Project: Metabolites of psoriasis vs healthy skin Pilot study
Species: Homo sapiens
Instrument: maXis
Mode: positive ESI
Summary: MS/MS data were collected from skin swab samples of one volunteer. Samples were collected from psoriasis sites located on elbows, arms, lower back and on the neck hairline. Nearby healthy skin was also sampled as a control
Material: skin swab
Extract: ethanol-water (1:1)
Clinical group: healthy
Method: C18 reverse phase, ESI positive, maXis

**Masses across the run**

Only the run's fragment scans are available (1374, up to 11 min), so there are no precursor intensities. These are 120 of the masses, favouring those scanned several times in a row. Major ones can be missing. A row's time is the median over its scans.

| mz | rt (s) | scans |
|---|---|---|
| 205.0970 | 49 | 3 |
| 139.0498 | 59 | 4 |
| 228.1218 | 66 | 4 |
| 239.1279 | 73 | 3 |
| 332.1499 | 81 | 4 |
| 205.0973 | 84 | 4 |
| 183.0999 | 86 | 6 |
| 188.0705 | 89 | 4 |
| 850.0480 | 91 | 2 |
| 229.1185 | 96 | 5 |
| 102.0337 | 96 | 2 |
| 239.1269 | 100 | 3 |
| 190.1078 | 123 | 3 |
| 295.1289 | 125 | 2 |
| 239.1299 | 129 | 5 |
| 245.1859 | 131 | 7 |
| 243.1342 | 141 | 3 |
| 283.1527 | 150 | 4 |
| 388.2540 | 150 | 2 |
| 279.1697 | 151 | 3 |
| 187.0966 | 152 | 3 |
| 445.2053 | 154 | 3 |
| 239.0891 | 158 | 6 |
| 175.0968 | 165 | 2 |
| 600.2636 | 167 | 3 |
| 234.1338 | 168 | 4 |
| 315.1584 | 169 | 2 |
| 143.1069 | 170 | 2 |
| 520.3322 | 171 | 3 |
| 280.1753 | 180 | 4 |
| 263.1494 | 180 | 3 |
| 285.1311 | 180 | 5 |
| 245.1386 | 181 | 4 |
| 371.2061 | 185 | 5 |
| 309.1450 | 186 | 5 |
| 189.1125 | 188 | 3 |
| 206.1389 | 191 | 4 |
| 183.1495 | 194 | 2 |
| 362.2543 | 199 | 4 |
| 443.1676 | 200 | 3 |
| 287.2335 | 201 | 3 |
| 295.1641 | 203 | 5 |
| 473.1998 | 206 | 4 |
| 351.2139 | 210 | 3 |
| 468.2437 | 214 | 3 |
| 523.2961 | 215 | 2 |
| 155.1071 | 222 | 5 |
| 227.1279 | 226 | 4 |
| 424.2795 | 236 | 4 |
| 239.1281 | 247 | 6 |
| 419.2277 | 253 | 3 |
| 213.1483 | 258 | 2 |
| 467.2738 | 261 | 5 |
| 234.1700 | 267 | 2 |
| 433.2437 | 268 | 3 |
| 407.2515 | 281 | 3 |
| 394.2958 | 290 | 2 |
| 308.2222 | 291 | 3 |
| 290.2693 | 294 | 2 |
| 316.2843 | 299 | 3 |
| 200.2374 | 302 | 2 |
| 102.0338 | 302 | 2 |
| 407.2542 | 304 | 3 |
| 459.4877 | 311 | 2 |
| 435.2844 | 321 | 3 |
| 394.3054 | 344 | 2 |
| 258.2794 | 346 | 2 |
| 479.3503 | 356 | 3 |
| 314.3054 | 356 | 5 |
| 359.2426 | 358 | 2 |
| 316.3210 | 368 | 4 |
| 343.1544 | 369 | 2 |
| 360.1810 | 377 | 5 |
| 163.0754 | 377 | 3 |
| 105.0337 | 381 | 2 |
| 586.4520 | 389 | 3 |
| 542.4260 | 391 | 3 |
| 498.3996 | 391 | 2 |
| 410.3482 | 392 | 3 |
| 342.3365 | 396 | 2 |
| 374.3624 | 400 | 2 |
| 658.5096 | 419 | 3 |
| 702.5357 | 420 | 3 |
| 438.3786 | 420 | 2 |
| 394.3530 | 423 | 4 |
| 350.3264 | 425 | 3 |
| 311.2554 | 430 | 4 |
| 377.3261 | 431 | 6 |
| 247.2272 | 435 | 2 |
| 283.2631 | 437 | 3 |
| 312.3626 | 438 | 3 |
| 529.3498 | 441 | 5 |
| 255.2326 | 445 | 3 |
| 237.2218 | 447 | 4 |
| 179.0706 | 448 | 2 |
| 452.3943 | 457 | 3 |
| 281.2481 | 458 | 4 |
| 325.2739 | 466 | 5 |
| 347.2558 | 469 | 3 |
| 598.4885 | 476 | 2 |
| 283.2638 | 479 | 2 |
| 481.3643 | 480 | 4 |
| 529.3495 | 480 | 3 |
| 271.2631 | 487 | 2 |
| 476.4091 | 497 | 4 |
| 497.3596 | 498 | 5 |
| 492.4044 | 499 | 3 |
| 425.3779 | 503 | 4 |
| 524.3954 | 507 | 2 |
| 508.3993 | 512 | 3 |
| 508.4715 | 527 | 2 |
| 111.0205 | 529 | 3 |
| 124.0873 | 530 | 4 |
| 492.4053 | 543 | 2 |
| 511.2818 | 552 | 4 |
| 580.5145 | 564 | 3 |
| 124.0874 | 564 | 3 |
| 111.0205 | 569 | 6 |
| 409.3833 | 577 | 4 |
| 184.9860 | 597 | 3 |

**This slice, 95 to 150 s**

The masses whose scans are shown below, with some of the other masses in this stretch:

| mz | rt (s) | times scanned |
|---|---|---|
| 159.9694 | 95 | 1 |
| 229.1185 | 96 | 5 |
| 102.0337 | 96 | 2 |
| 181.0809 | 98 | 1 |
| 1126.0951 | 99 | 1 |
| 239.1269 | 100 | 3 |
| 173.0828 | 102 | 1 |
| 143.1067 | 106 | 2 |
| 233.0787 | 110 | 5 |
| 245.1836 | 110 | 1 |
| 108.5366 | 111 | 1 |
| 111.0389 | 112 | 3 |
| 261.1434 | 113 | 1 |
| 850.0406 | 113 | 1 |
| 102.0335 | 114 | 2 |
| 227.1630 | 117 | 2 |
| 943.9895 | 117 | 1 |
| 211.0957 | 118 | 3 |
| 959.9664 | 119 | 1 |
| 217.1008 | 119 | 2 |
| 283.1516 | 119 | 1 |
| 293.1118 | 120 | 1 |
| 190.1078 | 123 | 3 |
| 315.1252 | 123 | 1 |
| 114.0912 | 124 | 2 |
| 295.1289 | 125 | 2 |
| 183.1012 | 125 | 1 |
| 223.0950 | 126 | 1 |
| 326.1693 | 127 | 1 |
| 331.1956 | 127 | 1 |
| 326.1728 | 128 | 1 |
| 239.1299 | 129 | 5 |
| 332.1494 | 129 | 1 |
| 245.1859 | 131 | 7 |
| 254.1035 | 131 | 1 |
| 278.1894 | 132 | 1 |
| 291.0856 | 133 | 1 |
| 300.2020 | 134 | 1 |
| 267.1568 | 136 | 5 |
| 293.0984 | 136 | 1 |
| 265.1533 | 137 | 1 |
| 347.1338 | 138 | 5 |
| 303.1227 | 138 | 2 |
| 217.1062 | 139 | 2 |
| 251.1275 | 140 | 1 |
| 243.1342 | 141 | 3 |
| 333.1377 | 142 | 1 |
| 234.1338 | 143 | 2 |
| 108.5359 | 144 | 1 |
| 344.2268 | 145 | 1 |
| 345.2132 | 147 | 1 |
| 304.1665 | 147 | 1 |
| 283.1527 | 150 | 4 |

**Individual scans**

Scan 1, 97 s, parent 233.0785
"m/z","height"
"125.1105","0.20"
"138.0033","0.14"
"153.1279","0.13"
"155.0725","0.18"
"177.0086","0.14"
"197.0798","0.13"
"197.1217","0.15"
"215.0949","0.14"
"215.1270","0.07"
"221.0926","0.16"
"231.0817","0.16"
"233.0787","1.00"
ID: Ion formula probably C11H14NaO4+. This ion alone may not settle the call.

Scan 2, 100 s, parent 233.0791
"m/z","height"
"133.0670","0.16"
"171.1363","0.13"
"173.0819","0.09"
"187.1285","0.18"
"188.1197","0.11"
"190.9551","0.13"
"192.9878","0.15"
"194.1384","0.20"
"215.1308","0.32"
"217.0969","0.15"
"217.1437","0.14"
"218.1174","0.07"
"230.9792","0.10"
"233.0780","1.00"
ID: Ion formula probably C11H14NaO4+. This ion alone may not settle the call. Some main peaks are unassigned, so the spectrum may be mixed.

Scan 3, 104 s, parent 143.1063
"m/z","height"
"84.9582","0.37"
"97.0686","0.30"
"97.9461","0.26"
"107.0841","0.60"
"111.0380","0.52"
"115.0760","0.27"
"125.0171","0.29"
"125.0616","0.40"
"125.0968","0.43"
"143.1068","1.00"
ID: Ion formula probably C8H15O2+.

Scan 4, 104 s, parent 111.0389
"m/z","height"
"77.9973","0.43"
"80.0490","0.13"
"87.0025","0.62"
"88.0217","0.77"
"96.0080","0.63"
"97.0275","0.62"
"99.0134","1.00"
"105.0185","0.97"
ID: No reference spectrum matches. No formula scored well.

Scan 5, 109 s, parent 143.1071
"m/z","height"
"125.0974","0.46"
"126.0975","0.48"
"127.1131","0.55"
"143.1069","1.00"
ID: Ion C8H15O2+, likely [M+H]+ of C8H14O2; structure open.

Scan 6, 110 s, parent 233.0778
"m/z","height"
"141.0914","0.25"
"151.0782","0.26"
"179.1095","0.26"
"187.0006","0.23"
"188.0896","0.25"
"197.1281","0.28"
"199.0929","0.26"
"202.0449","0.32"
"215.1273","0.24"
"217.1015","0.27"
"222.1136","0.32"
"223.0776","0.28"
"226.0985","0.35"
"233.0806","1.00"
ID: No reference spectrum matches. No formula scored well. Small ions: 141.0914 C8H13O2+.

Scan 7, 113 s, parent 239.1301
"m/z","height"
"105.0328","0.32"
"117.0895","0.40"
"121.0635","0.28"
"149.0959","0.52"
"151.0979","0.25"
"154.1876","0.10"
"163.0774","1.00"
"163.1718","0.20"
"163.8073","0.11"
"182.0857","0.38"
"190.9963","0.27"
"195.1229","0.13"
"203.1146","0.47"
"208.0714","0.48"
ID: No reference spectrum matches. No formula scored well.

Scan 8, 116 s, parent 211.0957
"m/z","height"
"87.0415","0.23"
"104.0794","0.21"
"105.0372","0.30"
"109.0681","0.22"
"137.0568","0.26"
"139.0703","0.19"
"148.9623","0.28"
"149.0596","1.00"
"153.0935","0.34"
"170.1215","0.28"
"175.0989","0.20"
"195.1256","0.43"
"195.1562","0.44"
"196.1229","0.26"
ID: Ion formula probably C11H15O4+. A better scan would help confirm this. Some main peaks are unassigned, so the spectrum may be mixed.

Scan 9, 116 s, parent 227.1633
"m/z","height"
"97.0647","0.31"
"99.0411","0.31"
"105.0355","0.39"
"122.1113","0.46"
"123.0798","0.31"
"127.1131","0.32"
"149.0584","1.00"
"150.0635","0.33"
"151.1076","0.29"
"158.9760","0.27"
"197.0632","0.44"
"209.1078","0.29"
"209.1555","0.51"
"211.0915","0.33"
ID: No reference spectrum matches. No formula scored well. Small ions: 97.0647 C6H9O+.

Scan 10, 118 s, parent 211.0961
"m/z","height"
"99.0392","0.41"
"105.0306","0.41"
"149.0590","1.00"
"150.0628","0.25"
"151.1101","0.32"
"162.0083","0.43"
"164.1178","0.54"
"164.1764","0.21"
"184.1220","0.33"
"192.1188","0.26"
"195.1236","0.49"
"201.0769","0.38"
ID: Ion formula probably C11H15O4+. A better scan would help confirm this. Some main peaks are unassigned, so the spectrum may be mixed.

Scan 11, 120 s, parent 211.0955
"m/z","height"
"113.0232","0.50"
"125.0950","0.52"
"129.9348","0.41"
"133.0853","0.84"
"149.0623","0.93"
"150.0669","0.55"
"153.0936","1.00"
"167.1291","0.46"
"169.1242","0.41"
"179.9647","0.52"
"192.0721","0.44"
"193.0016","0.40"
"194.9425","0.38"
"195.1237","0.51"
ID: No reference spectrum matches. No formula scored well. Precursor loses C3H2O3 to 125.0950. Small ions: 113.0232 C5H5O3+.

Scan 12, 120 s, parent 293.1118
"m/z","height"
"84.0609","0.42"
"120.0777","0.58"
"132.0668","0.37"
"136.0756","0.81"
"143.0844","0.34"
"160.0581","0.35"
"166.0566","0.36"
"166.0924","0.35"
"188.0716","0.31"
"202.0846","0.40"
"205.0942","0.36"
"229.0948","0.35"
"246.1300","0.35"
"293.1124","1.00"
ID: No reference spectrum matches. No formula scored well. Precursor loses CH2O2 + H2O to 229.0948. Small ions: 136.0756 C8H10NO+. Often a marker: 136.0756 (tyrosine immonium); isomers are possible.

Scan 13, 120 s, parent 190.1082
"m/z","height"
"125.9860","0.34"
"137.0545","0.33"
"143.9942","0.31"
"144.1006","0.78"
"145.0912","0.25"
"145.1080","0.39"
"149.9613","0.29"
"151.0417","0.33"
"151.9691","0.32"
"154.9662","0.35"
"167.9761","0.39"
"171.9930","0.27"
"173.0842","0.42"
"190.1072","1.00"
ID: Ion formula probably C8H16NO4+. A better scan would help confirm this. Some main peaks are unassigned, so the spectrum may be mixed.

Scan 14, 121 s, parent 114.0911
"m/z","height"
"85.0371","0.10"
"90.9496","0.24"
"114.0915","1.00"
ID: Ion formula C6H12NO+; adduct and structure open. A better scan would help confirm this.

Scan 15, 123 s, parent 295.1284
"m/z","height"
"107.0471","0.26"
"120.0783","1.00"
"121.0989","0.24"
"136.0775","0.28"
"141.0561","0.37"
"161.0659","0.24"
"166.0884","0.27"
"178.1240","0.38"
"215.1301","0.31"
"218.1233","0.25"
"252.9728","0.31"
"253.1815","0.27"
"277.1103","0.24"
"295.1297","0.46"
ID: Ion formula probably C14H19N2O5+. A better scan would help confirm this.

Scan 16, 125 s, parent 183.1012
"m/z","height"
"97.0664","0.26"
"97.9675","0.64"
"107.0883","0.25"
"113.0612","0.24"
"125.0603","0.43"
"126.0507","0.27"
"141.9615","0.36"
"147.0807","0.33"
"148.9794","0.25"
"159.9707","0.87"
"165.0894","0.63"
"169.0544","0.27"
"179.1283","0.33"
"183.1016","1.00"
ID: Ion formula C10H15O3+; adduct and structure open. A better scan would help confirm this. Some main peaks are unassigned, so the spectrum may be mixed.

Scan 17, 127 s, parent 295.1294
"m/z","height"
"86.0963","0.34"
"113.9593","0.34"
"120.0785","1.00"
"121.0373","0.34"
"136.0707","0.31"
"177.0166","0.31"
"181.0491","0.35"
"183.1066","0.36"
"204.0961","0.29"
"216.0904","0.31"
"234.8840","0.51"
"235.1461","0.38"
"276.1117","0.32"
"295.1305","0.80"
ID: Ion C14H19N2O5+, likely [M+H]+ of C14H18N2O5; structure open.

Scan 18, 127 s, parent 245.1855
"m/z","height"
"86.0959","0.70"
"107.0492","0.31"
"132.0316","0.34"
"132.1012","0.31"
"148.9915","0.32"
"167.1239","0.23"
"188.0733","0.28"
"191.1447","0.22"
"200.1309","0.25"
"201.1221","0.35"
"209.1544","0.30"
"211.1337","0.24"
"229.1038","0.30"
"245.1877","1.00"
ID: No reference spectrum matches. No formula scored well. Small ions: 86.0959 C5H12N+. Often a marker: 86.0959 (leucine or isoleucine immonium); isomers are possible.

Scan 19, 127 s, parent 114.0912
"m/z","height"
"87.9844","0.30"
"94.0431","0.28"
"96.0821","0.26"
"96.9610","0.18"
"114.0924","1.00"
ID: Ion formula probably C6H12NO+.

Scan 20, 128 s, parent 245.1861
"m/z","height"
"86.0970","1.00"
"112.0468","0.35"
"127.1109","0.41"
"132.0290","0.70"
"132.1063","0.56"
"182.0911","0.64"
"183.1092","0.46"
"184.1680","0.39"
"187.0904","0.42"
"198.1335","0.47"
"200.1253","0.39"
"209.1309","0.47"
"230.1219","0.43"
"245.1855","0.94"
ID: Ion formula probably C12H25N2O3+. Some main peaks are unassigned, so the spectrum may be mixed.

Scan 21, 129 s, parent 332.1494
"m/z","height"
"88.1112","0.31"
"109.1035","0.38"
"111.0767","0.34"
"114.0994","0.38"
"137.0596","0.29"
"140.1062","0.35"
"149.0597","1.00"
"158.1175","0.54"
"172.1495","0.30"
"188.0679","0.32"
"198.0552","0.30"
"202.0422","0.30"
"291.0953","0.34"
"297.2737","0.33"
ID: Ion formula probably C18H22NO5+. Some main peaks are unassigned, so the spectrum may be mixed.

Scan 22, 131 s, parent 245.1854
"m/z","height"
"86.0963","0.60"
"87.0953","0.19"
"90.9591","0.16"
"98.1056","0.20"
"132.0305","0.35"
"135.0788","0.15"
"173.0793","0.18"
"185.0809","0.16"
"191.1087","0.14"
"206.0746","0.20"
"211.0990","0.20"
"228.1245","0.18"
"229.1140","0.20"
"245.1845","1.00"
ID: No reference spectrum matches. No formula scored well. Small ions: 86.0963 C5H12N+. Often a marker: 86.0963 (leucine or isoleucine immonium); isomers are possible.

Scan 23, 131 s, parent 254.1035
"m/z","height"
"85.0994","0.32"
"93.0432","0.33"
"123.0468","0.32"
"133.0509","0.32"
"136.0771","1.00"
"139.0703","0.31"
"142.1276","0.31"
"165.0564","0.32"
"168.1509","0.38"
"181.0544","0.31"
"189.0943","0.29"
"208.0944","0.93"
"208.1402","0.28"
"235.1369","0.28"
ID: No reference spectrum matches. No formula scored well. Small ions: 133.0509 C6H5N4+.

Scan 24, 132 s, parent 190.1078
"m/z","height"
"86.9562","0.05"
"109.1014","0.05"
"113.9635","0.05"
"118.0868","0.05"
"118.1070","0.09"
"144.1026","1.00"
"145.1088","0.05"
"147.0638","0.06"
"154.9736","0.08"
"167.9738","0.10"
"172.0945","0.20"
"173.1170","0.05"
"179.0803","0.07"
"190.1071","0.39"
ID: Ion formula probably C8H16NO4+. A better scan would help confirm this. Estimated probability 0.83.
Peak formulas, by exact mass:
- 118.0868 = C5H12NO2+ (C3H4O2 lost)
- 144.1026 = C7H14NO2+ (CH2O2 lost)
- 190.1071 = C8H16NO4+ (precursor)

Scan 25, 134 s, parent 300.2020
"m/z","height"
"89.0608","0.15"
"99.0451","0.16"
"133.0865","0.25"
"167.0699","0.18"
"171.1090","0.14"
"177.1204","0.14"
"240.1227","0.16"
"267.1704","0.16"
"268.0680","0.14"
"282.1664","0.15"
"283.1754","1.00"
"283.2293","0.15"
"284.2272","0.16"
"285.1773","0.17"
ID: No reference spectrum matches. No formula scored well. Precursor loses NH3 to 283.1754.

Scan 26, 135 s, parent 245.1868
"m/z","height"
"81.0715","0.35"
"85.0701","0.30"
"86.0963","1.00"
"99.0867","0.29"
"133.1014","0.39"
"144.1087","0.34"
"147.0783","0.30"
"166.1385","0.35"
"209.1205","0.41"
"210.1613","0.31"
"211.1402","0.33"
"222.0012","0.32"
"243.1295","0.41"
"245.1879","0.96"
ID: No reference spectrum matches. No formula scored well. Small ions: 86.0963 C5H12N+. Often a marker: 86.0963 (leucine or isoleucine immonium); isomers are possible.

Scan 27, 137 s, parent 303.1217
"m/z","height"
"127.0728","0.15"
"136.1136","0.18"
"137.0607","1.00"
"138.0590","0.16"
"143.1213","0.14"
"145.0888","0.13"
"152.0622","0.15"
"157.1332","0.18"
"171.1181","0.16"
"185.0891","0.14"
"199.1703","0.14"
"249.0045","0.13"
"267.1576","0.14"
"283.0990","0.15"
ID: Ion formula probably C17H19O5+. A better scan would help confirm this. Some main peaks are unassigned, so the spectrum may be mixed.

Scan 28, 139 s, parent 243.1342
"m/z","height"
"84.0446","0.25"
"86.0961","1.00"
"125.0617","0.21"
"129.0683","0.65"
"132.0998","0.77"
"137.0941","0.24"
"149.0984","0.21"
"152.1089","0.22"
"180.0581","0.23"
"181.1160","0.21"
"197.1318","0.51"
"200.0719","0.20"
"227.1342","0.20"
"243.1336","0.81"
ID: Ion formula C11H19N2O4+; adduct and structure open. Some main peaks are unassigned, so the spectrum may be mixed.

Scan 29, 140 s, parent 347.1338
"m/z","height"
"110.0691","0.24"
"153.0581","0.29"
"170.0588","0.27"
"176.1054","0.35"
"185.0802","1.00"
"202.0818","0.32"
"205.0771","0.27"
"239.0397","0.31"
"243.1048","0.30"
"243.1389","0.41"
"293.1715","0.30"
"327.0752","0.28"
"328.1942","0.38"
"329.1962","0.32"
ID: Ion formula probably C15H23O9+. Some main peaks are unassigned, so the spectrum may be mixed.

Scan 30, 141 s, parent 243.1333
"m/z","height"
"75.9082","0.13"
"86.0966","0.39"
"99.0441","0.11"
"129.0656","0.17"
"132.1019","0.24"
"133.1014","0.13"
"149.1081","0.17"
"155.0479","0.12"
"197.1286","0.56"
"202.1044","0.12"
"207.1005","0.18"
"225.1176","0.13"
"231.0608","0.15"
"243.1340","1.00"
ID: Ion formula C11H19N2O4+; adduct and structure open. A better scan would help confirm this.

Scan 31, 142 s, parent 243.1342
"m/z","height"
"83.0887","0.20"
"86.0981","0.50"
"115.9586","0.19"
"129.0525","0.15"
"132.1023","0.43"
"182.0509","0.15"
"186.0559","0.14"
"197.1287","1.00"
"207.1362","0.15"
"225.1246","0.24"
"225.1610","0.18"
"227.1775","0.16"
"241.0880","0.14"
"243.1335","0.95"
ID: Ion C11H19N2O4+, likely [M+H]+ of C11H18N2O4; structure open.

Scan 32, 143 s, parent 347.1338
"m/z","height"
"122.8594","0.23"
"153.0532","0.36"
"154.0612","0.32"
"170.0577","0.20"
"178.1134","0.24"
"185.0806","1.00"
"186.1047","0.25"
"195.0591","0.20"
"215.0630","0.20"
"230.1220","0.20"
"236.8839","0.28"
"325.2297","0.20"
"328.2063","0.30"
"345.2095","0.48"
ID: Ion C15H23O9+, likely [M+H]+ of C15H22O9; structure open. Some main peaks are unassigned, so the spectrum may be mixed.

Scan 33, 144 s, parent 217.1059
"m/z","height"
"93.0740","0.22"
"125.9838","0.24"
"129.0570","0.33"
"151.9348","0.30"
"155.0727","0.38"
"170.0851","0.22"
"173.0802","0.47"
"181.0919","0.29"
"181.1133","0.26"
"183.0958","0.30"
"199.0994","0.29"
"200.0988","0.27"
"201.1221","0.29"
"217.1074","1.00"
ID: Ion formula probably C9H14N4NaO+. The call may need more than this one scan. Some main peaks are unassigned, so the spectrum may be mixed.

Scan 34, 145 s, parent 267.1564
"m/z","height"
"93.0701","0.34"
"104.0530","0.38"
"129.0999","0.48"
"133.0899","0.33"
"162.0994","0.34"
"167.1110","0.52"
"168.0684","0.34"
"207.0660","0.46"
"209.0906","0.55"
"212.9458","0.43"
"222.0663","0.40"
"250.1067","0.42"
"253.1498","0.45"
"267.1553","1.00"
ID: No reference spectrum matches. No formula scored well.

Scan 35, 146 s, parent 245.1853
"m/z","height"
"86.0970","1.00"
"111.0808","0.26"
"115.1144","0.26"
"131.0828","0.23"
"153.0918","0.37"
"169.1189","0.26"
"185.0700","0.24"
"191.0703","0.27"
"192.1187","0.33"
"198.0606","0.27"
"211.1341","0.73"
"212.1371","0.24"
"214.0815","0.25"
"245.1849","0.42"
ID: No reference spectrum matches. No formula scored well. Small ions: 111.0808 C7H11O+, 86.0970 C5H12N+. Often a marker: 86.0970 (leucine or isoleucine immonium); isomers are possible.

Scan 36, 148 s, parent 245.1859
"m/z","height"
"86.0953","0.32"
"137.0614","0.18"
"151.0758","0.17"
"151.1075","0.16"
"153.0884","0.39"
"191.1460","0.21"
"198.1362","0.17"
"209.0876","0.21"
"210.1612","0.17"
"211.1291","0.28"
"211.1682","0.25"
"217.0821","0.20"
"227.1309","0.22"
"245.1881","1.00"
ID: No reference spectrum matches. No formula scored well. Small ions: 151.1075 C5H15N2O3+.

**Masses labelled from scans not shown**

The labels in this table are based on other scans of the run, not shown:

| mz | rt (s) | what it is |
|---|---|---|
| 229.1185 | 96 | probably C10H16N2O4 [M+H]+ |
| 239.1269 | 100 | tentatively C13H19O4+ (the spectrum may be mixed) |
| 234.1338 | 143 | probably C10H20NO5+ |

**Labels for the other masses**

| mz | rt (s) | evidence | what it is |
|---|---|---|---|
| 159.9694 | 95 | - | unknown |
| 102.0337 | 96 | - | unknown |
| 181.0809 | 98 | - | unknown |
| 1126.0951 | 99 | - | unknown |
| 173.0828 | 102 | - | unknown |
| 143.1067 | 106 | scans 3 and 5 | probably C8H14O2 [M+H]+ |
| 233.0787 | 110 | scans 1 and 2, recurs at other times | tentatively C11H14NaO4+ (perhaps background, or a peak's tail) |
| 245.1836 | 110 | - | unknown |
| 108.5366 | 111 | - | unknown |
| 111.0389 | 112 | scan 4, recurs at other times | unknown (perhaps background, or a peak's tail) |
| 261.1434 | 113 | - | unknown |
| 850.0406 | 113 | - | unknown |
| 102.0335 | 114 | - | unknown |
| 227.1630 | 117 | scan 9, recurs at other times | unknown (perhaps background, or a peak's tail) |
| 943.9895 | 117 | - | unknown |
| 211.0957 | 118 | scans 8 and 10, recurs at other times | tentatively C11H15O4+ (the spectrum may be mixed) (perhaps background, or a peak's tail) |
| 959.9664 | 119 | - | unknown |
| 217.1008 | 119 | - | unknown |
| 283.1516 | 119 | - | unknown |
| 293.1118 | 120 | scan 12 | unknown |
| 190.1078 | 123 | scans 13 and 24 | tentatively C8H16NO4+ (the spectrum may be mixed) |
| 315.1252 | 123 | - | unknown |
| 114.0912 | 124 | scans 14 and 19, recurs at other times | probably C6H12NO+ (perhaps background, or a peak's tail) |
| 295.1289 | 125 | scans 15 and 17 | probably C14H18N2O5 [M+H]+ |
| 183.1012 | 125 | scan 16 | probably C10H15O3+ (the spectrum may be mixed) |
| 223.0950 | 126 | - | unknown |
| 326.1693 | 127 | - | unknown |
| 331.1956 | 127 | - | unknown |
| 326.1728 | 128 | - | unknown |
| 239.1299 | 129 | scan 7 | unknown |
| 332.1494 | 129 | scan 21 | tentatively C18H22NO5+ (the spectrum may be mixed) |
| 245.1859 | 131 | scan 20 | tentatively C12H25N2O3+ (the spectrum may be mixed) |
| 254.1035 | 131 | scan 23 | unknown |
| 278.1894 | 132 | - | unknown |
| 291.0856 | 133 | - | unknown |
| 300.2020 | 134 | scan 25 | unknown |
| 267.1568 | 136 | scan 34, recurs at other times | unknown (perhaps background, or a peak's tail) |
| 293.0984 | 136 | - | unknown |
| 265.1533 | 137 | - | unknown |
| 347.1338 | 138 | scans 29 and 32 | probably C15H22O9 [M+H]+ (the spectrum may be mixed) |
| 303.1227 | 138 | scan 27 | tentatively C17H19O5+ (the spectrum may be mixed) |
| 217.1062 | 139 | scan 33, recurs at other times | tentatively C9H14N4NaO+ (the spectrum may be mixed) (perhaps background, or a peak's tail) |
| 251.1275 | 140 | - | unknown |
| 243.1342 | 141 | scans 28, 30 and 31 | probably C11H18N2O4 [M+H]+ |
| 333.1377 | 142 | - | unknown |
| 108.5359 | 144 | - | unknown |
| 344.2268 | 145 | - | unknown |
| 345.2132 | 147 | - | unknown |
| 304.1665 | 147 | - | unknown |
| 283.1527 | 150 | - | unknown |